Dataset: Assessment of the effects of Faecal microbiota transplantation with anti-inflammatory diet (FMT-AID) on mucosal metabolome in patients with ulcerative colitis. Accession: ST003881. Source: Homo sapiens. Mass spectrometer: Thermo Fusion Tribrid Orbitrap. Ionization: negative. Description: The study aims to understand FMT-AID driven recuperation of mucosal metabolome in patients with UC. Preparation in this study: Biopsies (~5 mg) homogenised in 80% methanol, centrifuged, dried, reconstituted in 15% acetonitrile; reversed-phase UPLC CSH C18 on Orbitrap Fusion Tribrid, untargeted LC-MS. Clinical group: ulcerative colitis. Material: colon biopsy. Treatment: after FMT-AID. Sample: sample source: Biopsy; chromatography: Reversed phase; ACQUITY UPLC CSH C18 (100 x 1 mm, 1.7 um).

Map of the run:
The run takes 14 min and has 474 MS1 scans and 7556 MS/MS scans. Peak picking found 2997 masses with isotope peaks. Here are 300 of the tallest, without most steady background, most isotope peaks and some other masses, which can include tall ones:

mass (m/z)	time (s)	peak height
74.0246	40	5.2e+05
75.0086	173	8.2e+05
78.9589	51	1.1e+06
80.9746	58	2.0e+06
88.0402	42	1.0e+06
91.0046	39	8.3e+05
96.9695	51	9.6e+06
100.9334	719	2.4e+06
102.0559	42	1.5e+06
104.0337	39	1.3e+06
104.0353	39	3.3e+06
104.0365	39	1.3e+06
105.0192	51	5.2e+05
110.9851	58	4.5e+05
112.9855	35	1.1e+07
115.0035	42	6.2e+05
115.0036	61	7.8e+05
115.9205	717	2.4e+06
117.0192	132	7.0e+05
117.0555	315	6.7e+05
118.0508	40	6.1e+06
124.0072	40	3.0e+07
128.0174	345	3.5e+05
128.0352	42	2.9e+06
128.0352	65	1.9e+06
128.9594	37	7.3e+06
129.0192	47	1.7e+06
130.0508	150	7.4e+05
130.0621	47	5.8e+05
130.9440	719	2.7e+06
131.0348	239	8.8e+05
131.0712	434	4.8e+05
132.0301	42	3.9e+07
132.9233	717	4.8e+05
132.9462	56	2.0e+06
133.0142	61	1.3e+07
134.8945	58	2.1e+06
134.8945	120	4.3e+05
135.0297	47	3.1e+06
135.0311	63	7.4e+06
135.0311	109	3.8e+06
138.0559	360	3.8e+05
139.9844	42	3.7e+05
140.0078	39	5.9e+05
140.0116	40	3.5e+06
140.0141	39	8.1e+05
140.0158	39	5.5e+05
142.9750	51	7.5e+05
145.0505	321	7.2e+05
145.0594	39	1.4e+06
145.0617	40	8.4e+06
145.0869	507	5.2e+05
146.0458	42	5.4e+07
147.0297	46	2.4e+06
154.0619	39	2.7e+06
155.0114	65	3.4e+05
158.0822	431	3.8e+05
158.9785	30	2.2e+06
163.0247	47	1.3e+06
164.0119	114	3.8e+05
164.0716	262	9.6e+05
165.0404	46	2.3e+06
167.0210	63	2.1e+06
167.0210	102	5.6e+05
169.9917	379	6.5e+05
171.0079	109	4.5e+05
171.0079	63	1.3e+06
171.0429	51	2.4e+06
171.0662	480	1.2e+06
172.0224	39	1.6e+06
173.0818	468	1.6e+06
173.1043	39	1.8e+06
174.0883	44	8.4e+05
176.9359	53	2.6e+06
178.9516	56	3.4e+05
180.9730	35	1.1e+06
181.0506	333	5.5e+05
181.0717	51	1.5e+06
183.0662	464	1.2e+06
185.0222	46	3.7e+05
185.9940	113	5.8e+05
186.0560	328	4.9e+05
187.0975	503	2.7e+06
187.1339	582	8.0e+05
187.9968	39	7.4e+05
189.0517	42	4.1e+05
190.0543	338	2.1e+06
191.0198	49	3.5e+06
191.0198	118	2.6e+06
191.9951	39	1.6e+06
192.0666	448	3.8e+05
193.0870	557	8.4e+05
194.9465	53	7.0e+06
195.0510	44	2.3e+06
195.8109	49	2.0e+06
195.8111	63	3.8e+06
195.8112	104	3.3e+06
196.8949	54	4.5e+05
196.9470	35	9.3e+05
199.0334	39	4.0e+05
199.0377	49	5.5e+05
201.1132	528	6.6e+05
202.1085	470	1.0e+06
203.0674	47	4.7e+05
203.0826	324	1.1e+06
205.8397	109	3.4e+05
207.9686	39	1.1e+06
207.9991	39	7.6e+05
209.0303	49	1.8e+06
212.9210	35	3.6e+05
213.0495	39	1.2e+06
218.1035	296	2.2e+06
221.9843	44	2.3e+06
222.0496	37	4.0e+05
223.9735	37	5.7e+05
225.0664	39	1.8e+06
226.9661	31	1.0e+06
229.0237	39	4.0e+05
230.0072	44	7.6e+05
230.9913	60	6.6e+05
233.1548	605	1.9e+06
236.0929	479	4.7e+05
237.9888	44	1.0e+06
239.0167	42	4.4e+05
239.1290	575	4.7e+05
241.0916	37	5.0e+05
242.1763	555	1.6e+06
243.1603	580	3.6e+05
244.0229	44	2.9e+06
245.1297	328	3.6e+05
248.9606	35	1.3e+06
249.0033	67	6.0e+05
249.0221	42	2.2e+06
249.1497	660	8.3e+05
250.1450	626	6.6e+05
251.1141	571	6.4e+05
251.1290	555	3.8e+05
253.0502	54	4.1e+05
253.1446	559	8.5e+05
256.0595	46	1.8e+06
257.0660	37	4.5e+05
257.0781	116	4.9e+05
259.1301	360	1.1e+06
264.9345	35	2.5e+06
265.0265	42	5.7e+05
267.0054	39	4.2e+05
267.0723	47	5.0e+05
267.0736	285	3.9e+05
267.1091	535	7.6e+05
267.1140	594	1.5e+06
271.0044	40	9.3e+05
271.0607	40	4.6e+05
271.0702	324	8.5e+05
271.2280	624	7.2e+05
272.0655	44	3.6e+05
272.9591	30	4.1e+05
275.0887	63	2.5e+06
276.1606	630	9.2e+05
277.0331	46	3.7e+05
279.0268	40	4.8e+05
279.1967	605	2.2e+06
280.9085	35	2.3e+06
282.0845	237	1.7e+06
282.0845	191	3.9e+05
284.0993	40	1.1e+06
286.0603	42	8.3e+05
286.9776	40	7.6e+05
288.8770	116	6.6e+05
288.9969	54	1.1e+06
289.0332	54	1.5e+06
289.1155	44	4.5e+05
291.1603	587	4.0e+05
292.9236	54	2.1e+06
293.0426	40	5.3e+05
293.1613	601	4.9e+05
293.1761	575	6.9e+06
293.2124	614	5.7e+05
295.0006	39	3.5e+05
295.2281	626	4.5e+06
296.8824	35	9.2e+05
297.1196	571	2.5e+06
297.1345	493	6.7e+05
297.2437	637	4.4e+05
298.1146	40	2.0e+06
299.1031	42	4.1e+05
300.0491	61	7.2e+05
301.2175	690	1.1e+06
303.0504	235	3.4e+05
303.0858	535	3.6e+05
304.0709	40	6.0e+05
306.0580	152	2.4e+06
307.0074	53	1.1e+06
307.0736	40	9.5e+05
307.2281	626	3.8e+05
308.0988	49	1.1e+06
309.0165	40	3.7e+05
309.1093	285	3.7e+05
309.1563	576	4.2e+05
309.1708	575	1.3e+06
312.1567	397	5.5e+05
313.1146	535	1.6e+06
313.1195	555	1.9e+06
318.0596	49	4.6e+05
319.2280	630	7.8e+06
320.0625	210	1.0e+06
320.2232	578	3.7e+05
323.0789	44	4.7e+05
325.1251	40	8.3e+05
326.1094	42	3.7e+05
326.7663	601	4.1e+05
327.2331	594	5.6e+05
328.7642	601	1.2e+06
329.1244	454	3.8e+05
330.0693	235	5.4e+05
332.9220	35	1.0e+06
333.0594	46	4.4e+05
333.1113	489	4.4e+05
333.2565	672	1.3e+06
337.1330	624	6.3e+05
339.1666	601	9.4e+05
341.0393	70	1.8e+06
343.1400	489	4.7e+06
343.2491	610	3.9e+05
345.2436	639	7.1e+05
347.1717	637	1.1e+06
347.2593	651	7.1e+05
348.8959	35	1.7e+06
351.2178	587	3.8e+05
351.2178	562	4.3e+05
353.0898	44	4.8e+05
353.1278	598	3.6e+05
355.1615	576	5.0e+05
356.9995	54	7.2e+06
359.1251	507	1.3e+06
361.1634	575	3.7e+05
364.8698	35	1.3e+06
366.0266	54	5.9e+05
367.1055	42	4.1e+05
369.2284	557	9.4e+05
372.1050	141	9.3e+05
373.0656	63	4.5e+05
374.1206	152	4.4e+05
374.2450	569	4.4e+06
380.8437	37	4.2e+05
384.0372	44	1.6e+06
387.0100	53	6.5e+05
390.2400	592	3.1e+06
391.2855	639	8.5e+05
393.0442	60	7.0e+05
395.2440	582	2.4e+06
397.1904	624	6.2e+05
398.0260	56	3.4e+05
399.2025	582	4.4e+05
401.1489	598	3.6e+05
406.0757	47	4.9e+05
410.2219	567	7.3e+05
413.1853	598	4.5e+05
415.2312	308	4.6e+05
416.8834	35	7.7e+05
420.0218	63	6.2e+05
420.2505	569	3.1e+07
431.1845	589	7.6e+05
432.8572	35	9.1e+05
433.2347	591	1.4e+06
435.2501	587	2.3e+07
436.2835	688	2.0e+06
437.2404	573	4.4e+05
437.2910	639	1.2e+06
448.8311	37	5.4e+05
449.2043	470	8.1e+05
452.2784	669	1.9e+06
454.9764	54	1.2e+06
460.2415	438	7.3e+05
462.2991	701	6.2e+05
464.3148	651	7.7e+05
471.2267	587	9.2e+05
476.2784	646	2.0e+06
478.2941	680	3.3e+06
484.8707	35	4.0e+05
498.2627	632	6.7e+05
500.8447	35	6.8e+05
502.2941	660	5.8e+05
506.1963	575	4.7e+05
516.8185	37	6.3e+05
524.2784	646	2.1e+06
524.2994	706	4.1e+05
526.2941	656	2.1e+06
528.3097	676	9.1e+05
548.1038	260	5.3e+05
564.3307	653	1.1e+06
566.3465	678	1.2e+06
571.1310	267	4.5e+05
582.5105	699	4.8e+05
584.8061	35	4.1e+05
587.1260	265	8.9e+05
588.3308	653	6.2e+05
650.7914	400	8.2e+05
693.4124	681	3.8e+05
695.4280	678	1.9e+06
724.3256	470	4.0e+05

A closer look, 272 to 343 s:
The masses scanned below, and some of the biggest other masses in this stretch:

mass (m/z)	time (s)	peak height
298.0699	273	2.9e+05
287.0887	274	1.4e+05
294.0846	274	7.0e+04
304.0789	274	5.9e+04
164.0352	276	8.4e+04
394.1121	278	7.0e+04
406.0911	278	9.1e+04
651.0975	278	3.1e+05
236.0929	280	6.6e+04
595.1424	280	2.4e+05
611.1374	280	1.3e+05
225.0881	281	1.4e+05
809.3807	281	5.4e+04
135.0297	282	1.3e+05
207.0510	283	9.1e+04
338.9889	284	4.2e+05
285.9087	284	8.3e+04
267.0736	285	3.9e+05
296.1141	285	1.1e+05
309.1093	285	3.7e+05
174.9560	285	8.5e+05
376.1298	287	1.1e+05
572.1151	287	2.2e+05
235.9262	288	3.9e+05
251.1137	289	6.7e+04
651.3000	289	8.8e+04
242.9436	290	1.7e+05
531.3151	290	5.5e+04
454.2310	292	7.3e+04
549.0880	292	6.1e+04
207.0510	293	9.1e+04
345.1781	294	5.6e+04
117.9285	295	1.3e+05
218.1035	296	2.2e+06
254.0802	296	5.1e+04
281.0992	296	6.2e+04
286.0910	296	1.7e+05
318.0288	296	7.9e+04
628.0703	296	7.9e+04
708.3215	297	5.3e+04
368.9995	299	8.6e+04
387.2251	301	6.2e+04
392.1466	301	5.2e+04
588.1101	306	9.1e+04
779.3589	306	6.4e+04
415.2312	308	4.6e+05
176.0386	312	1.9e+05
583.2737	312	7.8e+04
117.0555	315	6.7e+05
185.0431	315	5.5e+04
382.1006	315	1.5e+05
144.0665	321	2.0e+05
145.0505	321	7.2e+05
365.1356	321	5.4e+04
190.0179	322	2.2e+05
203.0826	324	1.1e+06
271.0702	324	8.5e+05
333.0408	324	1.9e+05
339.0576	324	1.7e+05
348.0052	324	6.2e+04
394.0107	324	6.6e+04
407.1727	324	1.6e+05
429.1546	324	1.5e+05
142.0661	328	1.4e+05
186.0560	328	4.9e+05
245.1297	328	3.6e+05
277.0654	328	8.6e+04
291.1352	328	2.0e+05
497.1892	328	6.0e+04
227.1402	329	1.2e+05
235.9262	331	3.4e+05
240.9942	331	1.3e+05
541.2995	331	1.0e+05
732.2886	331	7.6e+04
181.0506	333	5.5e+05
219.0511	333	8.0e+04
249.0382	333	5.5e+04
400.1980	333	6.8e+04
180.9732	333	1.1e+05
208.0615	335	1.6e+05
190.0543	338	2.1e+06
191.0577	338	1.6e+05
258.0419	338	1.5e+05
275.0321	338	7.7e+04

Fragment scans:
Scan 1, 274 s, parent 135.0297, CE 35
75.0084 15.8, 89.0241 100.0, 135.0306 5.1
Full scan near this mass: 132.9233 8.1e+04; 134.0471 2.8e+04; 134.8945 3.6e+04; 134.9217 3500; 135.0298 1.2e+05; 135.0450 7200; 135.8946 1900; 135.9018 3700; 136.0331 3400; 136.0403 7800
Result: Ion formula C4H7O5-; adduct and structure open. (p = 1.00).
Peak assignments: 75.0084: C2H3O3-; 89.0241: C3H5O3-; 135.0306: precursor

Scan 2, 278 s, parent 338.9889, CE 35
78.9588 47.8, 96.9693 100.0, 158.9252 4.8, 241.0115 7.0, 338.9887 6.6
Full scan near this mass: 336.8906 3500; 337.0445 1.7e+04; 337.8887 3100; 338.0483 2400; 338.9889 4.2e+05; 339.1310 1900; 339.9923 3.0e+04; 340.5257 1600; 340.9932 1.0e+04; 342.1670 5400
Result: Likely formula C6H14O12P2 ([M-H]-, ion C6H13O12P2-). (p = 0.99). Class: Organooxygen compounds.
Peak assignments: 78.9588: O3P-; 96.9693: H2O4P-; 241.0115: C6H10O8P-; 338.9887: precursor

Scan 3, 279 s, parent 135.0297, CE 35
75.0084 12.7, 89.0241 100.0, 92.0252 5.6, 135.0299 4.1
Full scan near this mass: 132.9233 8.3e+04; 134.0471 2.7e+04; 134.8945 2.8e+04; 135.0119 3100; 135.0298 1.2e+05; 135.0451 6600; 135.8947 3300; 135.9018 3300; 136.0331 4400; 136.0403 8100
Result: Ion formula C4H7O5-; adduct and structure open. (p = 1.00).
Peak assignments: 75.0084: C2H3O3-; 89.0241: C3H5O3-; 135.0299: precursor

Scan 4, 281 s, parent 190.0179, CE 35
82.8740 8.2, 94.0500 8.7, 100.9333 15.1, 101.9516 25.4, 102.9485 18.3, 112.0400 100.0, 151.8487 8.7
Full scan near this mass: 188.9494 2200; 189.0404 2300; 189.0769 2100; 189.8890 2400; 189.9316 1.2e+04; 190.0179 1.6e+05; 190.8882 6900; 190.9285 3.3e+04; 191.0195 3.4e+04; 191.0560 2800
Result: Not annotated.

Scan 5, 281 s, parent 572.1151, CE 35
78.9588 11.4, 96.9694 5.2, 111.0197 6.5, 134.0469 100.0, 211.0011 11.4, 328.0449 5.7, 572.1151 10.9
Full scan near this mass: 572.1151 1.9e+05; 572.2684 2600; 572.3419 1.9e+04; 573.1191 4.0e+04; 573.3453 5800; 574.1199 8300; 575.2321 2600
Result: Likely formula C19H24N7O12P ([M-H]-, ion C19H23N7O12P-). (p = 0.99).
Chance of each structure for C19H24N7O12P [M-H]-: Nc1ncnc2c1ncn2C1OC(CO)C(OP(=O)(O)OCC2OC(n3ccc(=O)[nH]c3=O)C(O)C2O)C1O 48%; Uridylyladenosine, Nc1ncnc2c1ncn2C1OC(COP(=O)(O)OC2C(CO)OC(n3ccc(=O)[nH]c3=O)C2O)C(O)C1O 15%; Nc1ncnc2c1ncn2C1OC(CO)C(O)C1OP(=O)(O)OCC1OC(n2ccc(=O)[nH]c2=O)C(O)C1O 7%; Nc1ncnc2c1ncn2C1OC(COP(=O)(O)OC2C(O)C(CO)OC2n2ccc(O)nc2=O)C(O)C1O 5%; not listed 25%
Peak assignments: 78.9588: O3P-; 96.9694: H2O4P-; 111.0197: C4H3N2O2-; 134.0469: C5H4N5-; 211.0011: C5H8O7P-; 572.1151: precursor

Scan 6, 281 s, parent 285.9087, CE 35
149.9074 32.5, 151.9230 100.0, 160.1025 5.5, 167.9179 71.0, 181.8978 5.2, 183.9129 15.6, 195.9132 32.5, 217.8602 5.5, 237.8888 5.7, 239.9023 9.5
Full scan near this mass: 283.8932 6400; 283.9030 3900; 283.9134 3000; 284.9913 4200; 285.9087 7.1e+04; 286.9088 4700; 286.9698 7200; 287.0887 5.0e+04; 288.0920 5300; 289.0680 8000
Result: Reads as inorganic or metal-containing ion. (p = 0.80)

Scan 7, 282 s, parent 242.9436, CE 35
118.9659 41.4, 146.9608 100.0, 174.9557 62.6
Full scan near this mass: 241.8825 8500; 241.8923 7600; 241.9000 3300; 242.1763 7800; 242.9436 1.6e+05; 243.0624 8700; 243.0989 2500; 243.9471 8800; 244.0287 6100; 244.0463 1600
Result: Reads as inorganic or metal-containing ion. This scan alone may not settle the call. (p = 0.78)

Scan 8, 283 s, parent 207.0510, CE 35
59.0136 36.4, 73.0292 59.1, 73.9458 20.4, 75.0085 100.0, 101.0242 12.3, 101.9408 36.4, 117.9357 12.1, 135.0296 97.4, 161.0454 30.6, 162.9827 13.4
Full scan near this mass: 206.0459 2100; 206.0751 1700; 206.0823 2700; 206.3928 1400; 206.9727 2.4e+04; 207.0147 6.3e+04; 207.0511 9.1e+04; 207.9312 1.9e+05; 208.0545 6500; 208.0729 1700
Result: Ion formula C7H11O7-; adduct and structure open. (p = 0.99).
Peak assignments: 59.0136: C2H3O2-; 73.0292: C3H5O2-; 75.0085: C2H3O3-; 101.0242: C4H5O3-; 135.0296: C4H7O5-; 161.0454: C6H9O5-

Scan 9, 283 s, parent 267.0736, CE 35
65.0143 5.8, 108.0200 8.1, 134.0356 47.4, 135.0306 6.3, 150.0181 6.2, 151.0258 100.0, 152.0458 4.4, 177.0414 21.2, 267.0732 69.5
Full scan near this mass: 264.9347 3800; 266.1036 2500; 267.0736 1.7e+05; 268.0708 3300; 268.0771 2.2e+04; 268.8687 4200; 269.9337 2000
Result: Likely formula C10H12N4O5 ([M-H]-, ion C10H11N4O5-). (p = 0.99). Class: Purine nucleosides.
Chance of each structure for C10H12N4O5 [M-H]-: O=c1[nH]c2cn(C3CC(O)C(CO)O3)c(=O)nc2[nH]1 13%; O=c1[nH]c(=O)c2ncn(C3CC(O)C(CO)O3)c2[nH]1 9%; O=c1ncc2[nH]c(=O)n(C3CC(O)C(CO)O3)c2[nH]1 8%; O=c1[nH]c(=O)n(C2CC(O)C(CO)O2)c2nc[nH]c12 8%; O=c1[nH]c2ncn(C3CC(O)C(CO)O3)c(=O)c2[nH]1 8%; not listed 54%
Peak assignments: 65.0143: C3HN2-; 108.0200: C4H2N3O-; 134.0356: C6H4N3O-; 135.0306: C5H3N4O-; 151.0258: C5H3N4O2-; 152.0458: C6H6N3O2-; 177.0414: C7H5N4O2-; 267.0732: precursor

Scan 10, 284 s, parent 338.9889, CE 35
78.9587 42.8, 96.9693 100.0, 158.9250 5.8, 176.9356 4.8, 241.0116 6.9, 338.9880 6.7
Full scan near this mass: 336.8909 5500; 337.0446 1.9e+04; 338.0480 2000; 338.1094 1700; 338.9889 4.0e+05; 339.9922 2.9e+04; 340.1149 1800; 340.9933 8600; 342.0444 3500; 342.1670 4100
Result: Likely formula C6H14O12P2 ([M-H]-, ion C6H13O12P2-). (p = 0.99). Class: Organooxygen compounds.
Peak assignments: 78.9587: O3P-; 96.9693: H2O4P-; 241.0116: C6H10O8P-; 338.9880: precursor

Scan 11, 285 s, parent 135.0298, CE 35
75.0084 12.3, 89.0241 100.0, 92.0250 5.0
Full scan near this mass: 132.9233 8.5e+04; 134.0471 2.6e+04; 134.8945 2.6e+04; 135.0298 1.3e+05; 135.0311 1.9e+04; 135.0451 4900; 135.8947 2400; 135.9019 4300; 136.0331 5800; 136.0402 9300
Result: Ion formula C4H7O5-; adduct and structure open. (p = 1.00).
Peak assignments: 75.0084: C2H3O3-; 89.0241: C3H5O3-

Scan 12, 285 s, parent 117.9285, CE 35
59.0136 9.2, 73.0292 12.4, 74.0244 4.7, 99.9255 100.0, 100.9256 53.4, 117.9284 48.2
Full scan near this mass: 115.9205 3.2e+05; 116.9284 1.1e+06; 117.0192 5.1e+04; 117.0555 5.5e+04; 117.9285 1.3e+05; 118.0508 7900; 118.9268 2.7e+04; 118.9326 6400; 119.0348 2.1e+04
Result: Reads as inorganic or metal-containing ion. (p = 0.80)

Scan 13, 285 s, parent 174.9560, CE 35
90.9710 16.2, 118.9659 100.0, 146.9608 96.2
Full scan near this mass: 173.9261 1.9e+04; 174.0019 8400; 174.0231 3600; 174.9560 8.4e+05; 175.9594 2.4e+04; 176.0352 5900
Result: Likely calcium adduct ion: CaC3H3O6-. (p = 0.89)

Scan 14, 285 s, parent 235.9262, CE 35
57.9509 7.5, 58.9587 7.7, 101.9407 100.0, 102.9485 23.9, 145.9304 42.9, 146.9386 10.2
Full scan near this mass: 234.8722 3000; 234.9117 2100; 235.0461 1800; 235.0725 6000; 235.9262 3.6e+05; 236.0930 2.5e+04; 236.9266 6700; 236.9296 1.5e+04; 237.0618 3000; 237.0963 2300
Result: Reads as inorganic or metal-containing ion. (p = 0.80)

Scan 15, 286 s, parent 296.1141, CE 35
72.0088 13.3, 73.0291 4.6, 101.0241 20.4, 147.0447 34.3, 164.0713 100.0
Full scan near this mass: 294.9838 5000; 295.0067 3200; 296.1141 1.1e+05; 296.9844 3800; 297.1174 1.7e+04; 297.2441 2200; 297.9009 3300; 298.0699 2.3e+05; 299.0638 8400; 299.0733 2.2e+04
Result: Likely formula C14H19NO6 ([M-H]-, ion C14H18NO6-). (p = 0.90). Class: Carboxylic acids and derivatives.
Peak assignments: 72.0088: C2H2NO2-; 73.0291: C3H5O2-; 101.0241: C4H5O3-; 147.0447: C9H7O2-; 164.0713: C9H10NO2-

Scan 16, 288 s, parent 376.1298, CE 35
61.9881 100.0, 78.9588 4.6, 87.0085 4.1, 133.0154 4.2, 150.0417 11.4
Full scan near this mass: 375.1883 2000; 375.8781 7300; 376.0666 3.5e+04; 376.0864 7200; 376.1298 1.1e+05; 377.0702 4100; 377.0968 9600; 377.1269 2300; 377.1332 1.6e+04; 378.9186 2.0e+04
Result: Unknown.

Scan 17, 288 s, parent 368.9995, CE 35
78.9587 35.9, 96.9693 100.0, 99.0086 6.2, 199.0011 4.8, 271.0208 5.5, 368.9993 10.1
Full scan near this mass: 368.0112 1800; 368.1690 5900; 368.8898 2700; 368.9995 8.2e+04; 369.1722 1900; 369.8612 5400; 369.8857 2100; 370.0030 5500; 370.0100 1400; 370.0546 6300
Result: Likely formula C7H16O13P2 ([M-H]-, ion C7H15O13P2-). (p = 0.96). Class: Organooxygen compounds.
Chance of each structure for C7H16O13P2 [M-H]-: sedoheptulose 1,7-bisphosphate, O=C(COP(=O)(O)O)C(O)C(O)C(O)C(O)COP(=O)(O)O 15%; O=P(O)(O)OCC1OC(O)(COP(=O)(O)O)C(O)C(O)C1O (in silico) 9%; O=C(CO)C(O)C(O)C(O)C(O)COP(=O)(O)OP(=O)(O)O 6%; glycero-manno-heptose 1,7-bisphosphate, O=P(O)(O)OCC(O)C1OC(OP(=O)(O)O)C(O)C(O)C1O 4%; not listed 66%
Peak assignments: 78.9587: O3P-; 96.9693: H2O4P-; 99.0086: C4H3O3-; 199.0011: C4H8O7P-; 368.9993: precursor

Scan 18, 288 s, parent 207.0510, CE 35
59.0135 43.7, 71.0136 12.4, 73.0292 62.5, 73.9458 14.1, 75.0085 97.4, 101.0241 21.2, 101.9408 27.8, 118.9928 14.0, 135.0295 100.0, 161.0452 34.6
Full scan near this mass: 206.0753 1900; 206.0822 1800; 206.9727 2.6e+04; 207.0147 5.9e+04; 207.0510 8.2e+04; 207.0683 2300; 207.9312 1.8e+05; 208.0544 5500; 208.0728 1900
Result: Ion formula C7H11O7-; adduct and structure open. (p = 0.99).
Peak assignments: 59.0135: C2H3O2-; 71.0136: C3H3O2-; 73.0292: C3H5O2-; 75.0085: C2H3O3-; 101.0241: C4H5O3-; 135.0295: C4H7O5-; 161.0452: C6H9O5-

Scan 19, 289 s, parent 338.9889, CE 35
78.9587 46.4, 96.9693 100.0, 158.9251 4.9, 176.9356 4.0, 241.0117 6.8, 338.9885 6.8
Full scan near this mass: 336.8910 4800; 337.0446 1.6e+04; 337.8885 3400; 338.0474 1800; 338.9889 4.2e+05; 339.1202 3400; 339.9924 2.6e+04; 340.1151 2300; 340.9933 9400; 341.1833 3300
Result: Likely formula C6H14O12P2 ([M-H]-, ion C6H13O12P2-). (p = 0.99). Class: Organooxygen compounds.
Peak assignments: 78.9587: O3P-; 96.9693: H2O4P-; 241.0117: C6H10O8P-; 338.9885: precursor

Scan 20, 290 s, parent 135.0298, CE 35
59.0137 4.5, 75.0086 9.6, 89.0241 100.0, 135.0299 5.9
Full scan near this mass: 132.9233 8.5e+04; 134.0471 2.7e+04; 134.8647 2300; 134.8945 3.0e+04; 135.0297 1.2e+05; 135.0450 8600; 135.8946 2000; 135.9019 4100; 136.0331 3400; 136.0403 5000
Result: Ion formula C4H7O5-; adduct and structure open. (p = 1.00).
Peak assignments: 59.0137: C2H3O2-; 75.0086: C2H3O3-; 89.0241: C3H5O3-; 135.0299: precursor

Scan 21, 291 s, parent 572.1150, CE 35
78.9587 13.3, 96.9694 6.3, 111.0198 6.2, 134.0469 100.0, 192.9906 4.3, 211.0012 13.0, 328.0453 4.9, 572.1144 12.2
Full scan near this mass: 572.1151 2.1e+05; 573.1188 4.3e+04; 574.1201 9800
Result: Likely formula C19H24N7O12P ([M-H]-, ion C19H23N7O12P-). (p = 0.99).
Chance of each structure for C19H24N7O12P [M-H]-: Nc1ncnc2c1ncn2C1OC(CO)C(OP(=O)(O)OCC2OC(n3ccc(=O)[nH]c3=O)C(O)C2O)C1O 48%; Uridylyladenosine, Nc1ncnc2c1ncn2C1OC(COP(=O)(O)OC2C(CO)OC(n3ccc(=O)[nH]c3=O)C2O)C(O)C1O 15%; Nc1ncnc2c1ncn2C1OC(CO)C(O)C1OP(=O)(O)OCC1OC(n2ccc(=O)[nH]c2=O)C(O)C1O 7%; Nc1ncnc2c1ncn2C1OC(COP(=O)(O)OC2C(O)C(CO)OC2n2ccc(O)nc2=O)C(O)C1O 5%; not listed 25%
Peak assignments: 78.9587: O3P-; 96.9694: H2O4P-; 111.0198: C4H3N2O2-; 134.0469: C5H4N5-; 192.9906: C5H6O6P-; 572.1144: precursor

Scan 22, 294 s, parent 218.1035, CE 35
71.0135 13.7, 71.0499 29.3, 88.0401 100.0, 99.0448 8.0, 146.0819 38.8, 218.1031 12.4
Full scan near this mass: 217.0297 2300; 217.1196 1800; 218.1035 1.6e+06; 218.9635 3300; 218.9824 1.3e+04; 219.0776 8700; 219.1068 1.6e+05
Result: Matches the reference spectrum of pantothenic acid. Formula C9H17NO5, ion [M-H]-, structure CC(C)(CO)C(O)C(=O)NCCC(=O)O. Compound class: Organooxygen compounds.
Peak assignments: 71.0135: C3H3O2-; 71.0499: C4H7O- from *C(C)(C)CO; 88.0401: C3H6NO2-; 99.0448: C5H7O2-; 146.0819: C6H12NO3- from *NC(=O)C(O)C(C)(C)CO; 218.1031: precursor

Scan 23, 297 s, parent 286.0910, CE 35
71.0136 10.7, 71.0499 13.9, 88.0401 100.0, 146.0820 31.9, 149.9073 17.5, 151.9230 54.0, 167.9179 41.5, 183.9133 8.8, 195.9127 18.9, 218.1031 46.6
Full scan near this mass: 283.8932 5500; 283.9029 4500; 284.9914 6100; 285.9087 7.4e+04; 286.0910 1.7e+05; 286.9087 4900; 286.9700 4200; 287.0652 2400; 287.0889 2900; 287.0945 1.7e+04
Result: Appears at about the same time as scan 22, and the two masses fit one molecule, C9H17NO5, as [M-H]- there and [M-H+HCOONa]- here. That would make the ion C10H17NNaO7-.
Peak assignments: 71.0136: C3H3O2-; 71.0499: C4H7O-; 88.0401: C3H6NO2-; 146.0820: C6H12NO3-; 218.1031: C9H16NO5-

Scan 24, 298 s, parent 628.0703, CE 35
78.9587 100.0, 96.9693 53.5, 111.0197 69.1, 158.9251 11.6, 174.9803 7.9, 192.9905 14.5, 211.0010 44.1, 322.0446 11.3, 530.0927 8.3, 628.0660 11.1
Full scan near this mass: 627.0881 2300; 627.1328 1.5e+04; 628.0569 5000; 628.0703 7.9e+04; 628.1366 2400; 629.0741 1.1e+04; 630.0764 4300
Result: Likely formula C18H25N5O16P2 ([M-H]-, ion C18H24N5O16P2-). (p = 0.98). Class: Pyrimidine nucleotides.
Chance of each structure for C18H25N5O16P2 [M-H]-: Nc1ccn(C2OC(COP(=O)(O)O)C(OP(=O)(O)OCC3OC(n4ccc(=O)[nH]c4=O)C(O)C3O)C2O)c(=O)n1 27%; Nc1ccn(C2OC(COP(=O)(O)OC3C(COP(=O)(O)O)OC(n4ccc(=O)[nH]c4=O)C3O)C(O)C2O)c(=O)n1 19%; not listed 54%
Peak assignments: 78.9587: O3P-; 96.9693: H2O4P-; 111.0197: C4H3N2O2-; 192.9905: C5H6O6P-; 211.0010: C5H8O7P-; 530.0927: C18H21N5O12P-; 628.0660: precursor

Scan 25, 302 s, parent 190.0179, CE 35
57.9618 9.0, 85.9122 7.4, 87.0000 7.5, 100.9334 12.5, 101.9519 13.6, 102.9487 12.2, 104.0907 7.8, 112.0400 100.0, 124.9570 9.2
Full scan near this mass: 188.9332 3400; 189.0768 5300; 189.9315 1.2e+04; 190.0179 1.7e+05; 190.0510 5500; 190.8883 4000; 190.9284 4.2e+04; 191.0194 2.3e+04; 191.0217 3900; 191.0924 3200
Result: Likely formula C6H9NO4S ([M-H]-, ion C6H8NO4S-). (p = 0.95). Class: Carboxylic acids and derivatives.
Chance of each structure for C6H9NO4S [M-H]-: 2-methyl-1,3-thiazolidine-2,4-dicarboxylic acid, CC1(C(=O)O)NC(C(=O)O)CS1 14%; 2-(2-oxopropanoylamino)-3-sulfanylpropanoic acid, CC(=O)C(=O)NC(CS)C(=O)O (in silico) 4%; not listed 82%
Peak assignments: 112.0400: C5H6NO2-

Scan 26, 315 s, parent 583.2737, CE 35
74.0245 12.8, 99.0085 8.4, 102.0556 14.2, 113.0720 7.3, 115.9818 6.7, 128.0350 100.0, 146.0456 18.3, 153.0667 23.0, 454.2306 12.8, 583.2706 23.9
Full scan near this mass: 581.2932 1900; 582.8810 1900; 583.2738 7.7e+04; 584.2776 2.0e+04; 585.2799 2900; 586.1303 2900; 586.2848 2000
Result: Likely formula C25H40N6O10 ([M-H]-, ion C25H39N6O10-). (p = 0.97). Class: Polypeptides.
Peak assignments: 74.0245: C2H4NO2-; 99.0085: C4H3O3-; 102.0556: C4H8NO2-; 113.0720: C5H9N2O-; 128.0350: C5H6NO3-; 146.0456: C5H8NO4-; 153.0667: C7H9N2O2-; 454.2306: C20H32N5O7-; 583.2706: precursor

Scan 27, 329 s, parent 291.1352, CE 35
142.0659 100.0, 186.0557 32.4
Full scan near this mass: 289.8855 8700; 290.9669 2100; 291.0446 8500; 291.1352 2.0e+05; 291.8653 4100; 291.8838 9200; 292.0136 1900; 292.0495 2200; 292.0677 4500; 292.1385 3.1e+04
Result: Ion formula C15H19N2O4-; adduct and structure open. This ion alone may not settle the call. (p = 0.96).
Peak assignments: 142.0659: C10H8N-; 186.0557: C11H8NO2-

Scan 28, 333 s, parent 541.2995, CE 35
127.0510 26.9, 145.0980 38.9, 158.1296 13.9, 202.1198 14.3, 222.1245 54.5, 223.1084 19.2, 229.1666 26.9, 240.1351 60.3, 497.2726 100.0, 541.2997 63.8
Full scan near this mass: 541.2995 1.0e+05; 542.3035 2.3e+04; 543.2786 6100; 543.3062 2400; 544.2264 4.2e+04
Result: Likely formula C24H42N6O8 ([M-H]-, ion C24H41N6O8-). (p = 0.99). Class: Polypeptides.
Peak assignments: 127.0510: C5H7N2O2-; 145.0980: C6H13N2O2-; 158.1296: C7H16N3O-; 202.1198: C8H16N3O3-; 222.1245: C11H16N3O2-; 223.1084: C11H15N2O3-; 229.1666: C10H21N4O2-; 240.1351: C11H18N3O3-; 497.2726: C22H37N6O7-; 541.2997: precursor

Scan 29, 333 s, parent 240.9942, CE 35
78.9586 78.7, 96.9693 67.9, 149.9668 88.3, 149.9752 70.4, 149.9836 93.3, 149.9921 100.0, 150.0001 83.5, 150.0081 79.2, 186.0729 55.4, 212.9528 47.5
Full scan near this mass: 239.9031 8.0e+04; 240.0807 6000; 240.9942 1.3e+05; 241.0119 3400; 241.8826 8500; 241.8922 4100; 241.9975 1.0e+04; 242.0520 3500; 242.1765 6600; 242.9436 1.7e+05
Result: Tentative composition C6H10O6PS-. This scan alone may not settle the call.

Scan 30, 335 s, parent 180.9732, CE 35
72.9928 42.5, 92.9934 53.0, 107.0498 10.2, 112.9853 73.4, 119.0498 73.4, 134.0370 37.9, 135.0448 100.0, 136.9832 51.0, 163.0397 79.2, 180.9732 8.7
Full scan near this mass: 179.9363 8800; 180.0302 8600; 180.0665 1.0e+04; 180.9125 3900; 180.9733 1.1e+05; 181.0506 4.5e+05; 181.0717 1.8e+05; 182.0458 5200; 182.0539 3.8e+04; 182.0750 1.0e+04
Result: Tentative composition C3HF3NaO4-. This ion alone may not settle the call. Some main peaks are unassigned, so the spectrum may be mixed. The spectrum may be mixed.

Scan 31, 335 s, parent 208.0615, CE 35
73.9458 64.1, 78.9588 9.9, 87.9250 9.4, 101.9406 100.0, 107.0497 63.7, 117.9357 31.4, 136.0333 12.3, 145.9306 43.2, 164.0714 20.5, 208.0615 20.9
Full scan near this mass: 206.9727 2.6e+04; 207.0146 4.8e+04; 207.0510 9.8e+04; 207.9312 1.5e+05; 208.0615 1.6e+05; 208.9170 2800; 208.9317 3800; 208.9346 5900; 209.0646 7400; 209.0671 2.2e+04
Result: Tentative composition C10H10NO4-. This ion alone may not settle the call. Some main peaks are unassigned, so the spectrum may be mixed. The spectrum may be mixed.

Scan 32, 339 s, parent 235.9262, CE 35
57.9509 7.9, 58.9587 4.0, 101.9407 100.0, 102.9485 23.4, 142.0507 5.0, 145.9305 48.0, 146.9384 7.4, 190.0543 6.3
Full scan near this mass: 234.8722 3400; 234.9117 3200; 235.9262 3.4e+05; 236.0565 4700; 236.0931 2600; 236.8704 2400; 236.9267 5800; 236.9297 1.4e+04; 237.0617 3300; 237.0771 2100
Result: Reads as inorganic or metal-containing ion. (p = 0.80)

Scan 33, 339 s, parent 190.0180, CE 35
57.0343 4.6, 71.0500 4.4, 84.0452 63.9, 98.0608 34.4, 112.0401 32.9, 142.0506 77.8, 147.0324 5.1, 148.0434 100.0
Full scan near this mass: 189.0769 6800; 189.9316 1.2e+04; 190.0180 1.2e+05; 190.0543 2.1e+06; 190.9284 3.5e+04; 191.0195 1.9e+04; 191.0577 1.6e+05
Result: Tentative composition C6H8NO4S-. (p = 0.51) The spectrum may be mixed.
Peak assignments: 57.0343: C3H5O-; 71.0500: C4H7O-; 84.0452: C4H6NO-; 98.0608: C5H8NO-; 112.0401: C5H6NO2-; 142.0506: C6H8NO3-

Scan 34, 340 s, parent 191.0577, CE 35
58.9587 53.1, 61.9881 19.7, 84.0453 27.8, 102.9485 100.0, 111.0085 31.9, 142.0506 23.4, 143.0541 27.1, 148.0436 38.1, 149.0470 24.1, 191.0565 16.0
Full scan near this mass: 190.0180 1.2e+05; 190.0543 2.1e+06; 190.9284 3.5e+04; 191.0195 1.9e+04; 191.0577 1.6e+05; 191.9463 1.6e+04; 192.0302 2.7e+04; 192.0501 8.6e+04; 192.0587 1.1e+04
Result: Ion formula C7H12NO3S-; adduct and structure open. The selected precursor is its M+1 isotope peak.

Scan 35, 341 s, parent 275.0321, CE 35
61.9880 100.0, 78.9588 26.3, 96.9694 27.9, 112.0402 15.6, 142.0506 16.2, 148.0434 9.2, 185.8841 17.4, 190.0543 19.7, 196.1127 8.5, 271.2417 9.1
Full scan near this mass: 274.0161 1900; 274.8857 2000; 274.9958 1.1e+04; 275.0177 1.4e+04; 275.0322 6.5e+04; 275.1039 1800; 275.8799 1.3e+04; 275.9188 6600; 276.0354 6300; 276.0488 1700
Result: Unknown.

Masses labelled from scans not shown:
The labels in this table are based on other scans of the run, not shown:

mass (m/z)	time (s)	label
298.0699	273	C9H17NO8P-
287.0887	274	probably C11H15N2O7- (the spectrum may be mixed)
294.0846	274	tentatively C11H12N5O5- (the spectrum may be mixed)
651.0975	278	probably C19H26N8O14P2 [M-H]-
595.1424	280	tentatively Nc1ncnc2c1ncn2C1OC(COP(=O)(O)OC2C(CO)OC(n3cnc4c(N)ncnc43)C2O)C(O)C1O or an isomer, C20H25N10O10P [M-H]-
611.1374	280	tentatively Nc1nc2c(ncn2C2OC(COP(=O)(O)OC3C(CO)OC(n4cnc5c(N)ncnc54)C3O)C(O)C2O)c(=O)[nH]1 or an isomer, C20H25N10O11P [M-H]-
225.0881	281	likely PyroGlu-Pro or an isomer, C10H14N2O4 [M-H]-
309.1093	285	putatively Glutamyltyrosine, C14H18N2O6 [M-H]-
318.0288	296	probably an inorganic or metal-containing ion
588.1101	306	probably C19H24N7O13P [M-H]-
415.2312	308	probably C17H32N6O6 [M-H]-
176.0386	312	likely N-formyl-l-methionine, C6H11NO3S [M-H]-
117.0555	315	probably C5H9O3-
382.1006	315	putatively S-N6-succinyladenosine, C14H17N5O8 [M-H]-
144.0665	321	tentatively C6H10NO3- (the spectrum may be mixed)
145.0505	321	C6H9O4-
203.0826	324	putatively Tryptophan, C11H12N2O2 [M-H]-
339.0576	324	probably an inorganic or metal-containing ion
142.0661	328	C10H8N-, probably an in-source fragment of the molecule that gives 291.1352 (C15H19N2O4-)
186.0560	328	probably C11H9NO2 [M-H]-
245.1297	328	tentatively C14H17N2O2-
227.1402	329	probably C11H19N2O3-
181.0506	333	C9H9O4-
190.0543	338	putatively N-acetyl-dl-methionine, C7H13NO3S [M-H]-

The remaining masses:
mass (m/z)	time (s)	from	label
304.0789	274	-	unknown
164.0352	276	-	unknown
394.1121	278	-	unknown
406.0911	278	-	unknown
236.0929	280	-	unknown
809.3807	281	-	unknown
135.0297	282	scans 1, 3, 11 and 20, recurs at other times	C4H7O5- (perhaps background, or a peak's tail)
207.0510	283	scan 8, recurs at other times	C7H11O7- (perhaps background, or a peak's tail)
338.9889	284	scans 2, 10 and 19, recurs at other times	probably C6H14O12P2 [M-H]- (perhaps background, or a peak's tail)
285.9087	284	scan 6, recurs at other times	probably an inorganic or metal-containing ion (perhaps background, or a peak's tail)
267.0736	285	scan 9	probably C10H12N4O5 [M-H]-
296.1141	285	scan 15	probably C14H19NO6 [M-H]-
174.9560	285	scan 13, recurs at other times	probably a calcium adduct ion (perhaps background, or a peak's tail)
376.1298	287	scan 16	unknown
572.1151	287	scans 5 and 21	probably C19H24N7O12P [M-H]-
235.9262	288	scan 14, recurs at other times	probably an inorganic or metal-containing ion (perhaps background, or a peak's tail)
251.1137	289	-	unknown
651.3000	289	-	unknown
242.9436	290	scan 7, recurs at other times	probably an inorganic or metal-containing ion (perhaps background, or a peak's tail)
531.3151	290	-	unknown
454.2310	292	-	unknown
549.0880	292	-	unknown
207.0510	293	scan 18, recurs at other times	C7H11O7- (perhaps background, or a peak's tail)
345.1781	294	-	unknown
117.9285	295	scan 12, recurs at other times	probably an inorganic or metal-containing ion (perhaps background, or a peak's tail)
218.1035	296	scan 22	putatively pantothenic acid, C9H17NO5 [M-H]-
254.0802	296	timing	probably [M+Cl]- of the molecule that gives 218.1035 (putatively pantothenic acid)
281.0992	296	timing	probably [M+NO3]- of the molecule that gives 218.1035 (putatively pantothenic acid)
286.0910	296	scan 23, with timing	probably [M-H+HCOONa]- of the molecule that gives 218.1035 (putatively pantothenic acid)
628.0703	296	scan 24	probably C18H25N5O16P2 [M-H]-
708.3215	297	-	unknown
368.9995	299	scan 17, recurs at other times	probably C7H16O13P2 [M-H]- (perhaps background, or a peak's tail)
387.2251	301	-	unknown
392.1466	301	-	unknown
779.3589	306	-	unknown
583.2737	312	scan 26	probably C25H40N6O10 [M-H]-
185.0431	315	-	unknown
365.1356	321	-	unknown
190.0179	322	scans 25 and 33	probably C6H9NO4S [M-H]-
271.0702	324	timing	probably [M-H+HCOONa]- of the molecule that gives 203.0826 (putatively Tryptophan)
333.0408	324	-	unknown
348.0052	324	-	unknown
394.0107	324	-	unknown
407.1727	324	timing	probably [2M-H]- of the molecule that gives 203.0826 (putatively Tryptophan)
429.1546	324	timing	probably [2M+Na-2H]- of the molecule that gives 203.0826 (putatively Tryptophan)
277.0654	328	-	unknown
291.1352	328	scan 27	probably C15H19N2O4-
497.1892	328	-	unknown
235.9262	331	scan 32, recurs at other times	probably an inorganic or metal-containing ion (perhaps background, or a peak's tail)
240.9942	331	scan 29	tentatively C6H10O6PS-
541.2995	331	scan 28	probably C24H42N6O8 [M-H]-
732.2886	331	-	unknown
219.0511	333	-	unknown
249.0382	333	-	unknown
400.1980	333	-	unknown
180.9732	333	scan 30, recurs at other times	tentatively C3HF3NaO4- (the spectrum may be mixed) (perhaps background, or a peak's tail)
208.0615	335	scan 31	tentatively C10H10NO4- (the spectrum may be mixed)
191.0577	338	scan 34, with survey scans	probably an isotope peak of 190.0543
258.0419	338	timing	probably [M-H+HCOONa]- of the molecule that gives 190.0543 (putatively N-acetyl-dl-methionine)
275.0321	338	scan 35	unknown

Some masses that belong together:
- At 296 s, 4 masses probably come from one molecule, putatively pantothenic acid (C9H17NO5): 218.1035 [M-H]-, 254.0802 [M+Cl]-, 281.0992 [M+NO3]- and 286.0910 [M-H+HCOONa]-.
- At 324 s, 4 masses probably come from one molecule, putatively Tryptophan (C11H12N2O2): 203.0826 [M-H]-, 271.0702 [M-H+HCOONa]-, 407.1727 [2M-H]- and 429.1546 [2M+Na-2H]-.
- At 338 s, 2 masses probably come from one molecule, putatively N-acetyl-dl-methionine (C7H13NO3S): 190.0543 [M-H]- and 258.0419 [M-H+HCOONa]-.